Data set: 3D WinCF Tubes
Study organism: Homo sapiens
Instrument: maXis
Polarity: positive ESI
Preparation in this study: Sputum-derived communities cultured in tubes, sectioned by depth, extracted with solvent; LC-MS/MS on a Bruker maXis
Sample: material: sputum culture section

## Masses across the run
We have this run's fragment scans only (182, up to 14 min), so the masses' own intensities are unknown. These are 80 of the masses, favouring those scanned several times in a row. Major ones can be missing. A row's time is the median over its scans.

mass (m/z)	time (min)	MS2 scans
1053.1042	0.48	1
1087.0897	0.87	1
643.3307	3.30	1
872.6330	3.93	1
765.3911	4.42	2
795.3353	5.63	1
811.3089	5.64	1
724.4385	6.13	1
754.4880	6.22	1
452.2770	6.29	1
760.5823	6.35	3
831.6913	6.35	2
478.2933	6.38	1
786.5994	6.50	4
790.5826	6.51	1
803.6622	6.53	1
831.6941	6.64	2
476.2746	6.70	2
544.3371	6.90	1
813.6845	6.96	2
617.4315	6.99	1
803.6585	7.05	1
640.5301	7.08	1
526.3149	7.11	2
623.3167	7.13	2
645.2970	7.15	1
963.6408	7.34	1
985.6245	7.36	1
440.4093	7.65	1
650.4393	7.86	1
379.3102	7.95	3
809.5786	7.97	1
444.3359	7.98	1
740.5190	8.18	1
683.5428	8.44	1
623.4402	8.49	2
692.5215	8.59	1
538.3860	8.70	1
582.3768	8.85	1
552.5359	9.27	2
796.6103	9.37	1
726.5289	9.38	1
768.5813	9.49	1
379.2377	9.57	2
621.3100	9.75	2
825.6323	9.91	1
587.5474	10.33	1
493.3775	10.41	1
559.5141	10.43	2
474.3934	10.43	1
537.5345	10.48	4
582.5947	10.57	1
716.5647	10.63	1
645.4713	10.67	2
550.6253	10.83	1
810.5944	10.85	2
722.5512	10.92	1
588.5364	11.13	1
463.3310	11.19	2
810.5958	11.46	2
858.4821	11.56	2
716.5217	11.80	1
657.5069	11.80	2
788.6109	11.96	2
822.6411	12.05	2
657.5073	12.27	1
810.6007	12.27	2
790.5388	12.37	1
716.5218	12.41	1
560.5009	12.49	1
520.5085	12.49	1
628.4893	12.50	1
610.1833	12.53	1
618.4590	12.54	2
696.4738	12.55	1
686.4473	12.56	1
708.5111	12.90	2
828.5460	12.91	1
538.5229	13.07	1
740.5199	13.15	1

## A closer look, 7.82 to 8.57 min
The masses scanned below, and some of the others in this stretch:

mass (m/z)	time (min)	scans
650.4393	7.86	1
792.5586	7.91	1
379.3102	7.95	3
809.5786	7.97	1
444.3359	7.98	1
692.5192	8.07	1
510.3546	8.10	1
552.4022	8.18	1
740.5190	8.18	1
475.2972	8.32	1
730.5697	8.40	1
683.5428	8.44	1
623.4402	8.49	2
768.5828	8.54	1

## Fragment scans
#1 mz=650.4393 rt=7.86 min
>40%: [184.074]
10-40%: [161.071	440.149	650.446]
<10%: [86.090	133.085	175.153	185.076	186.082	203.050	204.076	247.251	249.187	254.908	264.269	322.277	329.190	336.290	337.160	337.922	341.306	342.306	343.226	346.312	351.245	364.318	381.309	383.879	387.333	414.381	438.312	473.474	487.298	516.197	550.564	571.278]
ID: Probably PC 25:1;O, C33H64NO9P, as [M+H]+. (p = 0.74).
Peak formulas, by exact mass:
- 487.298 C22H48O9P+
- 381.309 C20H46O4P+
- 364.318 C23H42NO2+
- 346.312 C23H40NO+
- 336.290 C21H38NO2+
- 329.190 C24H25O+
- 264.269 C18H34N+
- 204.076 C8H15NO3P+

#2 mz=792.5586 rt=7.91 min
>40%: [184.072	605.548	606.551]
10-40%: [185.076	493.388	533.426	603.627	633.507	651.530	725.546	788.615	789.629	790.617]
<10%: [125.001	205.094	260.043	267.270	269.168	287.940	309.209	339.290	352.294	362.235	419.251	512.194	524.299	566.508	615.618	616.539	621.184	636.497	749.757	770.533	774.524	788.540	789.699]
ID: Best ion formula, uncertain: C45H79NO8P+.
Peak formulas, by exact mass:
- 725.546 C42H78O7P+
- 605.548 C39H73O4+
- 493.388 C30H53O5+
- 352.294 C18H43NO3P+
- 339.290 C21H39O3+

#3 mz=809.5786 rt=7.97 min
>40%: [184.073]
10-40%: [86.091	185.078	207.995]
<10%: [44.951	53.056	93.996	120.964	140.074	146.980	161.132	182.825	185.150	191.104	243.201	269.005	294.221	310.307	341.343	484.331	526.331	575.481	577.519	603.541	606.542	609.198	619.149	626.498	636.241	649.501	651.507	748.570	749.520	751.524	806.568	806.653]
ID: C45H82N2O8P+; most likely C45H78NO8P as [M+NH4]+. No structure assigned. (p = 0.74).
Peak formulas, by exact mass:
- 751.524 C43H76O8P+
- 749.520 C42H74N2O7P+
- 606.542 C38H72NO4+
- 526.331 C28H49NO6P+
- 341.343 C22H45O2+
- 310.307 C20H40NO+
- 294.221 C21H28N+
- 161.132 C12H17+

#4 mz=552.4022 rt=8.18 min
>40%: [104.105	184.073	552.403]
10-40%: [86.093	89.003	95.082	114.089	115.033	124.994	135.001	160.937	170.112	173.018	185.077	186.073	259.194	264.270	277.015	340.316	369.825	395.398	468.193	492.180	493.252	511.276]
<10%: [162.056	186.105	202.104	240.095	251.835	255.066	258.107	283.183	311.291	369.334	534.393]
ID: Tentatively the lipid LPC 20:0 (C28H58NO7P, [M+H]+).

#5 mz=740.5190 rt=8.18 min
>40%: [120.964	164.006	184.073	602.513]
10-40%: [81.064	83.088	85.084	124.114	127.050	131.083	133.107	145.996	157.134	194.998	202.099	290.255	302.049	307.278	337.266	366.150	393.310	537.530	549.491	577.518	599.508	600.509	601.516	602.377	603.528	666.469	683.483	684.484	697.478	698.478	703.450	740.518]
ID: Best ion formula, uncertain: C39H76NNaO8P+. (p = 0.57).
Peak formulas, by exact mass:
- 740.518 C39H76NNaO8P+ (precursor)
- 697.478 C37H71NaO8P+
- 603.528 C37H72NaO4+
- 601.516 C37H70NaO4+
- 599.508 C34H73NaO4P+
- 145.996 C2H6NNaO3P+

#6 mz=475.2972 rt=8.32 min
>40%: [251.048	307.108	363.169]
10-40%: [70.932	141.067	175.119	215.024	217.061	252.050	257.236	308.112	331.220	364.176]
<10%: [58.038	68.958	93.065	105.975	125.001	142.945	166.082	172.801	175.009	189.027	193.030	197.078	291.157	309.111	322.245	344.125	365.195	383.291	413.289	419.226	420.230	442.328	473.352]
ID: C28H44O4P+; most likely C28H43O4P as [M+H]+. No structure assigned. (p = 0.77). Likely class: Organic phosphoric acids and derivatives.
Peak formulas, by exact mass:
- 363.169 C20H28O4P+
- 307.108 C16H20O4P+
- 217.061 C9H14O4P+
- 141.067 C4H14O3P+
Candidates for C28H43O4P [M+H]+, with the chance of each:
- CC(C)(C)CC(C)(C)c1ccc(OP(=O)(O)Oc2ccc(C(C)(C)CC(C)(C)C)cc2)cc1 (0.29)
- bis(4-tert-butylphenyl) 2-ethylhexyl phosphate, CCCCC(CC)COP(=O)(Oc1ccc(C(C)(C)C)cc1)Oc1ccc(C(C)(C)C)cc1 (0.17)
- bis(2,4-ditert-butylphenyl) hydrogen phosphate, CC(C)(C)c1ccc(OP(=O)(O)Oc2ccc(C(C)(C)C)cc2C(C)(C)C)c(C(C)(C)C)c1 (0.10)
- other (0.44)

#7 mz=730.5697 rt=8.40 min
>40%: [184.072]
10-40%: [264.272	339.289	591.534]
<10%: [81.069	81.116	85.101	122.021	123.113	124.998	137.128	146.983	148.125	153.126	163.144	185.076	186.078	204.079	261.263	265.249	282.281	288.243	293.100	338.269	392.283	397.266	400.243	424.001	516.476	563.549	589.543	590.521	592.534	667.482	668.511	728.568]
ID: Best ion formula, uncertain: C41H81NO7P+. (p = 0.57).
Peak formulas, by exact mass:
- 591.534 C38H71O4+
- 590.521 C34H73NO4P+
- 516.476 C34H62NO2+
- 400.243 C17H39NO7P+
- 339.289 C21H39O3+
- 338.269 C20H36NO3+
- 153.126 C10H17O+
- 146.983 C4H4O4P+
- 85.101 C6H13+
- 81.069 C6H9+

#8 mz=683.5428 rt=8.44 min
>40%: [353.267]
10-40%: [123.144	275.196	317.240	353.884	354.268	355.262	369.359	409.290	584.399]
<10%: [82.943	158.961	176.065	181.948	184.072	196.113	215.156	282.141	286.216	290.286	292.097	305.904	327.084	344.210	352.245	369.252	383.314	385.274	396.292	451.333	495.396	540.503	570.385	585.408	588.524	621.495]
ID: Ion formula C38H76NaO8+; adduct and structure open. A better scan would help confirm this. (p = 0.93).
Peak formulas, by exact mass:
- 495.396 C28H56NaO5+
- 409.290 C22H42NaO5+

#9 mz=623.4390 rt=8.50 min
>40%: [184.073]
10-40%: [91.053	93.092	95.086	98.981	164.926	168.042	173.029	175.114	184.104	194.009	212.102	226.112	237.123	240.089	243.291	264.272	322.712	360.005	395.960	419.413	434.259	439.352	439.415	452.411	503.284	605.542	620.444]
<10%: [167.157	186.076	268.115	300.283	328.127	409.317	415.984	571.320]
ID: Tentatively the lipid PC 23:1 (C31H60NO8P, [M+NH4]+). A better scan would help confirm this. (p = 0.68).
Peak formulas, by exact mass:
- 452.411 C28H54NO3+
- 268.115 C13H18NO5+
- 168.042 C4H11NO4P+
- 95.086 C7H11+
- 91.053 C7H7+

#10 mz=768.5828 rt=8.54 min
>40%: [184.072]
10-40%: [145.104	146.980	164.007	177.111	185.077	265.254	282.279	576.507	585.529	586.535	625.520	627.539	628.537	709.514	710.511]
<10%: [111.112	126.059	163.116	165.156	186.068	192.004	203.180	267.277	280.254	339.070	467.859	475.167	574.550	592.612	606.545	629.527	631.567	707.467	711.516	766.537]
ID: Best ion formula, uncertain: C44H83NO7P+. A better scan would help confirm this. (p = 0.58).
Peak formulas, by exact mass:
- 710.511 C40H73NO7P+
- 709.514 C41H74O7P+
- 631.567 C41H75O4+
- 628.537 C37H75NO4P+
- 625.520 C41H69O4+
- 606.545 C38H72NO4+
- 576.507 C33H71NO4P+
- 282.279 C18H36NO+
- 265.254 C18H33O+
- 203.180 C15H23+
- 192.004 C5H7NO5P+

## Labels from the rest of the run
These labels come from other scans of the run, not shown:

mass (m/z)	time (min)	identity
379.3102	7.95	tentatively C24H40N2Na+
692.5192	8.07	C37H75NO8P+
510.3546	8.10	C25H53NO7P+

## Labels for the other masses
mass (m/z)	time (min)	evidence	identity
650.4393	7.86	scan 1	likely PC 25:1;O, C33H64NO9P [M+H]+
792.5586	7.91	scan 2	tentatively C45H79NO8P+
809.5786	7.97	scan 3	probably C45H78NO8P [M+NH4]+
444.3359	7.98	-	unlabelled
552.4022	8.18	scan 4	tentatively LPC 20:0, C28H58NO7P [M+H]+
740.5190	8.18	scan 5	tentatively C39H76NNaO8P+
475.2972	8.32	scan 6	probably C28H43O4P [M+H]+
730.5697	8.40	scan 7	tentatively C41H81NO7P+
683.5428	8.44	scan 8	probably C38H76NaO8+
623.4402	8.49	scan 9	tentatively PC 23:1, C31H60NO8P [M+NH4]+
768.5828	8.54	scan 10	tentatively C44H83NO7P+